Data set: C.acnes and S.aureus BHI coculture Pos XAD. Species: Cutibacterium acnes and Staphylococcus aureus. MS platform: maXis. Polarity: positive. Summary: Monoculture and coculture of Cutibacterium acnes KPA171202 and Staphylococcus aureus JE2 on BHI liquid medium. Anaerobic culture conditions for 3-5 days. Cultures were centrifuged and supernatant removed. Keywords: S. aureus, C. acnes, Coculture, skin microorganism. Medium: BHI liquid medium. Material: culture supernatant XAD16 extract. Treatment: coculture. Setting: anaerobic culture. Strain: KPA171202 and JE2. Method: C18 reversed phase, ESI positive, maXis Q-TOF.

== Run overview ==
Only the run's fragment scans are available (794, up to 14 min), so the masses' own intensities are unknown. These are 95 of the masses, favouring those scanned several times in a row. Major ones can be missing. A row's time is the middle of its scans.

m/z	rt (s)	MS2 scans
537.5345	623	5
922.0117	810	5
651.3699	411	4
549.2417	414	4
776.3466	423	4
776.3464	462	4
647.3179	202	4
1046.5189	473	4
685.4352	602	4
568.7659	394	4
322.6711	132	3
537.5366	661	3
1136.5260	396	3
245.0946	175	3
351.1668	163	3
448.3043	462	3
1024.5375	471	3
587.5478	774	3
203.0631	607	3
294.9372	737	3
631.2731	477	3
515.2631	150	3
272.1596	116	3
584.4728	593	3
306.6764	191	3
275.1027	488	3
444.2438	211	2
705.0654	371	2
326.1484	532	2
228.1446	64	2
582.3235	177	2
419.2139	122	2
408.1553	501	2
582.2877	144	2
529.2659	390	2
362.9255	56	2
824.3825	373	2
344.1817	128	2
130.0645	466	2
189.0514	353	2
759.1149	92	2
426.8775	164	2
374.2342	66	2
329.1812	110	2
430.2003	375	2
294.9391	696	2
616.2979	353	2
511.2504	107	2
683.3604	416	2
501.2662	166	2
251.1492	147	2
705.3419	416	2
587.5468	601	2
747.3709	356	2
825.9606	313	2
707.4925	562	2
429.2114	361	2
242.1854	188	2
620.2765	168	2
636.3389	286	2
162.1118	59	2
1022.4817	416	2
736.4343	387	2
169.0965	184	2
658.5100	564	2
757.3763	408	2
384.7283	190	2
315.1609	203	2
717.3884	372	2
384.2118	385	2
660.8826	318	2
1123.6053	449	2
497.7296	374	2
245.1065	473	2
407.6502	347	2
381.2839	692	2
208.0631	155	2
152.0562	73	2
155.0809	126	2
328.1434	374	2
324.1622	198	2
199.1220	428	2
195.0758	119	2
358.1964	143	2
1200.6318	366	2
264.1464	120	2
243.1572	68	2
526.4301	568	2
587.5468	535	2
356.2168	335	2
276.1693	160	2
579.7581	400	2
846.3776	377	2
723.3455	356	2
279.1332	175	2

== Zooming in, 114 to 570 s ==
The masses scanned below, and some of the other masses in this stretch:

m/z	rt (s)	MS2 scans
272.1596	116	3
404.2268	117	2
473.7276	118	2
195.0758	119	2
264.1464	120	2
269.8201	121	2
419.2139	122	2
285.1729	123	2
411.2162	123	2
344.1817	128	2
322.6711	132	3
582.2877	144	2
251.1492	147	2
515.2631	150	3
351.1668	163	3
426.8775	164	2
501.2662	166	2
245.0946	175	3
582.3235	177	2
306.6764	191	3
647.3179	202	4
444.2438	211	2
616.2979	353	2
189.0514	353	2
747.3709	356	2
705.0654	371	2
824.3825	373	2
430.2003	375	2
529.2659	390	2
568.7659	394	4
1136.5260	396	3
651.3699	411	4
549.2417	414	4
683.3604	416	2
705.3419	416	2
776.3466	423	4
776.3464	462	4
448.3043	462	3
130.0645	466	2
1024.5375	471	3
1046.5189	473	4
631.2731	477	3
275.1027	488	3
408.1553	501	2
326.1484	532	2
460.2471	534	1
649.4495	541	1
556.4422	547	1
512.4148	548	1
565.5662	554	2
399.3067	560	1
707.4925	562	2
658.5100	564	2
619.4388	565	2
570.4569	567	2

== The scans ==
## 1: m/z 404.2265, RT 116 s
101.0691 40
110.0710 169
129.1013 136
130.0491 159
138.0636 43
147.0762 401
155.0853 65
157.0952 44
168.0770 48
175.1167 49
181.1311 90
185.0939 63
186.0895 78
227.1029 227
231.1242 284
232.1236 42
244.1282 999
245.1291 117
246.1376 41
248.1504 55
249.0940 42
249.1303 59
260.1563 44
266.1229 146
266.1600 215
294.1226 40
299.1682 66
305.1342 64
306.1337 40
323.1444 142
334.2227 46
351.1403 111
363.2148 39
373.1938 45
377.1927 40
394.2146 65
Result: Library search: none. No confident formula. Low-mass fragments fit 155.0853 C12H11+, 130.0491 C5H8NO3+.

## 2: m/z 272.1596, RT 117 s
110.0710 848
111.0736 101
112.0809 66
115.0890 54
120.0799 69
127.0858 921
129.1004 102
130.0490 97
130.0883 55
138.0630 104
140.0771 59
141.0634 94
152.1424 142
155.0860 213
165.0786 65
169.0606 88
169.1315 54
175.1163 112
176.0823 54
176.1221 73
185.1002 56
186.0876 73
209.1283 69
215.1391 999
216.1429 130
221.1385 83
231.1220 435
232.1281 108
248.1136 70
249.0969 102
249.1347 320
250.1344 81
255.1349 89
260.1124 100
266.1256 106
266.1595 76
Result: Ion C12H22N3O4+, likely [M+H]+ of C12H21N3O4; structure open.
Ranked candidates for C12H21N3O4 [M+H]+:
  Gly-Pro-Val, CC(C)C(NC(=O)C1CCCN1C(=O)CN)C(=O)O 0.29
  none of these 0.71
Fragment ions:
  110.0710 = C5H8N3+
  120.0799 = C8H10N+
  127.0858 = C6H11N2O+
  130.0490 = C5H8NO3+
  152.1424 = C10H18N+
  169.0606 = C7H9N2O3+
  169.1315 = C9H17N2O+
  209.1283 = C11H17N2O2+ loss of CH5NO2
  215.1391 = C10H19N2O3+ loss of C2H3NO

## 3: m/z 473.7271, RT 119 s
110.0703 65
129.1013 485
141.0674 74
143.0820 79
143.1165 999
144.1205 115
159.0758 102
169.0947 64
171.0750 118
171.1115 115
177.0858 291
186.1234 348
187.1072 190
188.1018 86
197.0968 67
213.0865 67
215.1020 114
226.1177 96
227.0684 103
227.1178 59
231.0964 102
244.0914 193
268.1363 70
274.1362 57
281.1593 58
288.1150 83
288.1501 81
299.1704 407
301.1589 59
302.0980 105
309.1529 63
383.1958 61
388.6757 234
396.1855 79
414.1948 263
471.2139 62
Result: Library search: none. No confident formula. Low-mass fragments fit 171.0750 C7H11N2O3+, 110.0703 C5H8N3+.

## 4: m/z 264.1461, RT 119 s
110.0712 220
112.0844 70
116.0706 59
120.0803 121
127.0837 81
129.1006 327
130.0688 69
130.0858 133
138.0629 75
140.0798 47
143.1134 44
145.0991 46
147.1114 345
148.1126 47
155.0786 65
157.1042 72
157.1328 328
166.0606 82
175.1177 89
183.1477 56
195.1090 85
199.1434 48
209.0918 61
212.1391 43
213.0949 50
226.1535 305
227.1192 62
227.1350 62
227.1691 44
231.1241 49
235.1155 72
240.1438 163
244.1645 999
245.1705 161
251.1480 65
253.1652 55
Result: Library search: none. No confident formula. Low-mass fragments fit 147.1114 C6H15N2O2+, 130.0858 C6H12NO2+, 120.0803 C8H10N+, 116.0706 C5H10NO2+.

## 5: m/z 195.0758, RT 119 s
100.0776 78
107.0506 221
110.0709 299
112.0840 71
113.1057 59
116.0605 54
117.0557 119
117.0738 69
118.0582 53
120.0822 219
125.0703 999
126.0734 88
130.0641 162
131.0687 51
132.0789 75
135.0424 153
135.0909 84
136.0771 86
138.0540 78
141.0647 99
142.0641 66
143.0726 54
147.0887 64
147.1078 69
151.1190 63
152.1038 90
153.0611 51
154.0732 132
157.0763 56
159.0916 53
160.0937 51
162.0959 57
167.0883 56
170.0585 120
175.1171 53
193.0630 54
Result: Ion C9H11N2O3+, likely [M+H]+ of C9H10N2O3; structure open.
Fragment ions:
  117.0557 = C8H7N+•
  125.0703 = C6H9N2O+ loss of C3H2O2
  135.0424 = C8H7O2+ loss of CH4N2O
  138.0540 = C7H8NO2+ loss of C2H3NO
  141.0647 = C6H9N2O2+ loss of C3H2O
  154.0732 = C7H10N2O2+•

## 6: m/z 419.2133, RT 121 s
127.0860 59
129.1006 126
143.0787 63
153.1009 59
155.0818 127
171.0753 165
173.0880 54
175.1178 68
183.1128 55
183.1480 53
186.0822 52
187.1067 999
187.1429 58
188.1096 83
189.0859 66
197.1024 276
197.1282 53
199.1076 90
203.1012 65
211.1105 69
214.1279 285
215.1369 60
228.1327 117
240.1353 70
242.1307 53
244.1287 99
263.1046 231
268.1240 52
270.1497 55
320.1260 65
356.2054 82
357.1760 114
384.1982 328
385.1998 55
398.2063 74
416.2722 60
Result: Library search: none. No confident formula. Low-mass fragments fit 171.0753 C7H11N2O3+.

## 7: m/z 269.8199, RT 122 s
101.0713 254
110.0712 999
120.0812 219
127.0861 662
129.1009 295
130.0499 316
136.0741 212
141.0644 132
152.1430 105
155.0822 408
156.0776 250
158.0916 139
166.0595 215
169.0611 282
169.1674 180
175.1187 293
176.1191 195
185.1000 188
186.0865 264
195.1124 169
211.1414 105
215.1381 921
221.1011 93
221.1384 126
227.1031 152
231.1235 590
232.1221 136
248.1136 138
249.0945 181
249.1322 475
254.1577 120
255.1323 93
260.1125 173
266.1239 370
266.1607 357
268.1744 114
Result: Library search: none. No confident formula.

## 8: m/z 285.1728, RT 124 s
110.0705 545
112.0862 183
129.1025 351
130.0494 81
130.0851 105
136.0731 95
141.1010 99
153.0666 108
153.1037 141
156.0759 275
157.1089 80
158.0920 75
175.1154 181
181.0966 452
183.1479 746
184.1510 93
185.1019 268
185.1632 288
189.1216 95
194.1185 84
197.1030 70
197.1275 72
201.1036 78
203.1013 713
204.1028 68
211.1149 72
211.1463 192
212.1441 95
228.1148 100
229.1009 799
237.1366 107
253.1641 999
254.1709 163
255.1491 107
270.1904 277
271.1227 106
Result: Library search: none. No confident formula. Low-mass fragments fit 129.1025 C6H13N2O+.

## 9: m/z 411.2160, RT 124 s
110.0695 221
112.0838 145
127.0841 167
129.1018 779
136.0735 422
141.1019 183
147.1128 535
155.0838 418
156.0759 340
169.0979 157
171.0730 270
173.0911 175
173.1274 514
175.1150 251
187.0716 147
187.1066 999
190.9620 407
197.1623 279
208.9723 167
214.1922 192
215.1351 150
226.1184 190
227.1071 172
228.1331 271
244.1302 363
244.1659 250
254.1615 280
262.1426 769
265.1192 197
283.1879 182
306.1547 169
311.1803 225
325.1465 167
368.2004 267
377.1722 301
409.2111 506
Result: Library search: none. No confident formula. Low-mass fragments fit 141.1019 C7H13N2O+, 129.1018 C6H13N2O+.

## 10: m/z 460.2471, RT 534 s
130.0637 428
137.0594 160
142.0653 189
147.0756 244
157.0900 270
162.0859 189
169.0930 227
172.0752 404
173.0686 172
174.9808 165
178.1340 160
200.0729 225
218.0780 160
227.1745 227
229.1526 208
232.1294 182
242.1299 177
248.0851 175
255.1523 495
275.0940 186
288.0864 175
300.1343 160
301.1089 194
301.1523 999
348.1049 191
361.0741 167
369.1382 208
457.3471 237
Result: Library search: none. No confident formula. Low-mass fragments fit 147.0756 C5H11N2O3+, 142.0653 C10H8N+, 130.0637 C9H8N+. Often a marker: 130.0637 (indole methylene); isomers are possible.

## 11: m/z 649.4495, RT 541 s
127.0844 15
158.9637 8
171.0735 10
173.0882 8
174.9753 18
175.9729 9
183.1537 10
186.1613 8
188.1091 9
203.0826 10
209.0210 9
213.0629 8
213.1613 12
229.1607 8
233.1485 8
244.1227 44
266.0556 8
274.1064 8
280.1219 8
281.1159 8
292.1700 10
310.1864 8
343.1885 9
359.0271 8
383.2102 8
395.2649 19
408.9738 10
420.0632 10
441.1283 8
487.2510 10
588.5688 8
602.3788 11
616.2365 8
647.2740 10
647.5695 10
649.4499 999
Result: Ion formula probably C32H66NaO11+. Another ion of the same compound would help confirm this.

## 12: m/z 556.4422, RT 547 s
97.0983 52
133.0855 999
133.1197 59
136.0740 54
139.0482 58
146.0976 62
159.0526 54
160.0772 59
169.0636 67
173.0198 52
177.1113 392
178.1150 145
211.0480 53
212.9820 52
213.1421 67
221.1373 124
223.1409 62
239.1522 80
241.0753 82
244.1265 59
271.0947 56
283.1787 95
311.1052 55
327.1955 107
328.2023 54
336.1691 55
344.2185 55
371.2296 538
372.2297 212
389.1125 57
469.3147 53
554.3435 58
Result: Ion C28H62NO9+, likely [M+NH4]+ of C28H58O9; structure open. This scan alone may not settle the call.
Ranked candidates for C28H58O9 [M+NH4]+:
  Octaethylene glycol monododecyl ether, CCCCCCCCCCCCOCCOCCOCCOCCOCCOCCOCCOCCO 0.38
  none of these 0.62
Fragment ions:
  133.0855 = C6H13O3+
  169.0636 = C12H9O+
  177.1113 = C8H17O4+
  221.1373 = C10H21O5+

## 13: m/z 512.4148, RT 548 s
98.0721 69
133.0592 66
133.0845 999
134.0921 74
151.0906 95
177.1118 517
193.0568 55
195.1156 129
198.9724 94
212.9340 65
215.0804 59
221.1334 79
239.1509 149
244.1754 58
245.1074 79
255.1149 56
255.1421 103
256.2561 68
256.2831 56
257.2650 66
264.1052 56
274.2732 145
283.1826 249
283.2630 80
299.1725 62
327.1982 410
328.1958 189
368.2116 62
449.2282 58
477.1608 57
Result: Ion C26H58NO8+, likely [M+NH4]+ of C26H54O8; structure open. Class: Organooxygen compounds.
Ranked candidates for C26H54O8 [M+NH4]+:
  Dodecylheptaglycol, CCCCCCCCCCCCOCCOCCOCCOCCOCCOCCOCCO 0.38
  none of these 0.62
Fragment ions:
  133.0845 = C6H13O3+
  177.1118 = C8H17O4+
  195.1156 = C15H15+
  239.1509 = C13H21NO3+•
  255.1421 = C10H23O7+
  274.2732 = C16H36NO2+
  327.1982 = C14H31O8+
  328.1958 = C13H30NO8+

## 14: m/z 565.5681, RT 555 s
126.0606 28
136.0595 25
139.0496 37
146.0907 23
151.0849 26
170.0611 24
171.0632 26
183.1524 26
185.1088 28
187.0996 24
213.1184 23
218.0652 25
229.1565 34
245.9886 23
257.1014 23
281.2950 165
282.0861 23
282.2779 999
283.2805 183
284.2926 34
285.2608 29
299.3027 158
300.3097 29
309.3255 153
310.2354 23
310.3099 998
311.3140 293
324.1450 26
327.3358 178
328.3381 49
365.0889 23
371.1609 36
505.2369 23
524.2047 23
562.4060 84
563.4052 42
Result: Likely N-[2-(hexadecanoylamino)ethyl]octadecanamide, CCCCCCCCCCCCCCCCCC(=O)NCCNC(=O)CCCCCCCCCCCCCCC or a close isomer (C36H72N2O2, [M+H]+).
Fragment ions:
  281.2950 = C18H37N2+
  282.2779 = C18H36NO+
  299.3027 = C18H39N2O+
  309.3255 = C20H41N2+
  310.3099 = C20H40NO+
  327.3358 = C20H43N2O+

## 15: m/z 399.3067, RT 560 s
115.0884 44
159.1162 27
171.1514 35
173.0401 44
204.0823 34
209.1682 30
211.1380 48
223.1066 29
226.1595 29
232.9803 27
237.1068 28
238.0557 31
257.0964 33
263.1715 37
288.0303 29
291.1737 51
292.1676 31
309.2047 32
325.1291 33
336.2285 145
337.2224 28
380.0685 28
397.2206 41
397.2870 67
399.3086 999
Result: Ion formula probably C21H44NaO5+. Another ion of the same compound would help confirm this.

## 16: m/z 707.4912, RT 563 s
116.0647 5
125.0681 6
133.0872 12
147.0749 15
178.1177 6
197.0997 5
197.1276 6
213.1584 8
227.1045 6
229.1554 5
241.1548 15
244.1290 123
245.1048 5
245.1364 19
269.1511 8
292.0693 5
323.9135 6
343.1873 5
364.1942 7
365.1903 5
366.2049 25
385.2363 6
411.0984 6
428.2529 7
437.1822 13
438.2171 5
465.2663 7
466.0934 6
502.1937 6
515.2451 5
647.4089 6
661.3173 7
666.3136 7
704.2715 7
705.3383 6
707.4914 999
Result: Ion formula probably C35H72NaO12+. Another ion of the same compound would help confirm this.
Fragment ions:
  197.0997 = C7H17O6+
  245.1364 = C12H21O5+
  385.2363 = C24H33O4+
  465.2663 = C20H42NaO10+
  707.4914 = C35H72NaO12+ precursor

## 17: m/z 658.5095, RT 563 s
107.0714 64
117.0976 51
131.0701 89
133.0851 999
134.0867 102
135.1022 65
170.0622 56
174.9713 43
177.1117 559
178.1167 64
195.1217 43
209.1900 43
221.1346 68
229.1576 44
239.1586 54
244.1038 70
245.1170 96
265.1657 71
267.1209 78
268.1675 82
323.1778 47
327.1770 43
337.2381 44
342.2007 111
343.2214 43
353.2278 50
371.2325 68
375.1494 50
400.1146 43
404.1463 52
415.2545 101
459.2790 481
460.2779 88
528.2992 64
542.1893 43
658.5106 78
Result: Ion formula probably C33H72NO11+. This scan alone may not settle the call.
Ranked candidates for C33H68O11 [M+NH4]+:
  C13-Alcohol-10-ethoxylate, CCCCCCCCCCCCCOCCOCCOCCOCCOCCOCCOCCOCCOCCOCCO 0.19
  none of these 0.81
Fragment ions:
  131.0701 = C6H11O3+
  133.0851 = C6H13O3+
  177.1117 = C8H17O4+
  195.1217 = C8H19O5+
  209.1900 = C14H25O+
  229.1576 = C16H21O+
  245.1170 = C15H17O3+
  267.1209 = C14H19O5+
  268.1675 = C18H22NO+
  327.1770 = C17H27O6+
  342.2007 = C18H30O6+•
  459.2790 = C20H43O11+
  658.5106 = C33H72NO11+ precursor

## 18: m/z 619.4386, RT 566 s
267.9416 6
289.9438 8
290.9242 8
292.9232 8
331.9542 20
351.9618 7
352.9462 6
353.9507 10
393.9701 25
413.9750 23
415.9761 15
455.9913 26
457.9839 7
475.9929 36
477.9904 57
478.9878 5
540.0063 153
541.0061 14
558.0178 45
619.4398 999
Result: Ion formula probably C31H64NaO10+. Another ion of the same compound would help confirm this.

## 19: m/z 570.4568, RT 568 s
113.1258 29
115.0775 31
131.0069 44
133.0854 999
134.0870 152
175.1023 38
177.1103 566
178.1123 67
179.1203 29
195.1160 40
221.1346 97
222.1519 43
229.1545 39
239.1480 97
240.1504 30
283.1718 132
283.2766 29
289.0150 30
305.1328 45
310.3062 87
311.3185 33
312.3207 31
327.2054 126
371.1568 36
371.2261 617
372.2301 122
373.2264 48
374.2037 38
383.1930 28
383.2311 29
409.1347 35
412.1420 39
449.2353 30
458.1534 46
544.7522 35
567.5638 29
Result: Ion C29H64NO9+, likely [M+NH4]+ of C29H60O9; structure open. Class: Organooxygen compounds.
Ranked candidates for C29H60O9 [M+NH4]+:
  CCCCCCCCCCCC(C)OCCOCCOCCOCCOCCOCCOCCOCCO 0.27
  CCCCCCCCCCCCCOCCOCCOCCOCCOCCOCCOCCOCCO 0.18
  none of these 0.55
Fragment ions:
  133.0854 = C6H13O3+
  177.1103 = C8H17O4+
  239.1480 = C10H23O6+
  283.1718 = C12H27O7+
  371.2261 = C16H35O9+

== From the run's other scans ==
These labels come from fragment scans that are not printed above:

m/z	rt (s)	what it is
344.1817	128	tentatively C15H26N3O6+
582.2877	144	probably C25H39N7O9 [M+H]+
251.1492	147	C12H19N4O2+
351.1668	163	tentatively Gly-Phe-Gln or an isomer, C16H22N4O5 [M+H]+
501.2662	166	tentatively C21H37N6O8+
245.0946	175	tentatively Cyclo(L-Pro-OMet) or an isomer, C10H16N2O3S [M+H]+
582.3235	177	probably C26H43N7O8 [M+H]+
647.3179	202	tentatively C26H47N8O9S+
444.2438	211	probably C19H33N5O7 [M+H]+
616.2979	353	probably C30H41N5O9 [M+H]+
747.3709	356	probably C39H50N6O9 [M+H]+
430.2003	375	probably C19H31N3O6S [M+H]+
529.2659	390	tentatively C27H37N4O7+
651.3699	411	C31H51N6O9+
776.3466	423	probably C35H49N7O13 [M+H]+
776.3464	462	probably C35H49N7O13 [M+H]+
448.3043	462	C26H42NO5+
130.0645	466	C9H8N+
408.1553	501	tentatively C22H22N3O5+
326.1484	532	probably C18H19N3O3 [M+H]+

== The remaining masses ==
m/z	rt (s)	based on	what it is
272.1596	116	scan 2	probably C12H21N3O4 [M+H]+
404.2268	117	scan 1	not assigned
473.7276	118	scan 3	not assigned
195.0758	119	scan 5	probably C9H10N2O3 [M+H]+
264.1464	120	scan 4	not assigned
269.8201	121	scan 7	not assigned
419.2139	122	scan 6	not assigned
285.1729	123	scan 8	not assigned
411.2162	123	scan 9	not assigned
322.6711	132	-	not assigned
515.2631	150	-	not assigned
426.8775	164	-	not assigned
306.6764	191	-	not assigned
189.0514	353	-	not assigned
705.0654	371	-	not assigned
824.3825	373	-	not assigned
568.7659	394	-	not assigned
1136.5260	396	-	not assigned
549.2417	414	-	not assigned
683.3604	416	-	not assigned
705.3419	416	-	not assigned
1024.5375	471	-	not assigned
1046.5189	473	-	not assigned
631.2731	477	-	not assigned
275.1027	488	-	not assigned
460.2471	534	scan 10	not assigned
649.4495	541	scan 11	tentatively C32H66NaO11+
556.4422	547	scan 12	probably C28H58O9 [M+NH4]+
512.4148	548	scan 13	probably C26H54O8 [M+NH4]+
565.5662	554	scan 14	likely N-[2-(hexadecanoylamino)ethyl]octadecanamide or an isomer, C36H72N2O2 [M+H]+, usually a lab contaminant
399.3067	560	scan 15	tentatively C21H44NaO5+
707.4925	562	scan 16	tentatively C35H72NaO12+
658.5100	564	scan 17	tentatively C33H72NO11+
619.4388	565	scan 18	tentatively C31H64NaO10+
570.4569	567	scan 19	probably C29H60O9 [M+NH4]+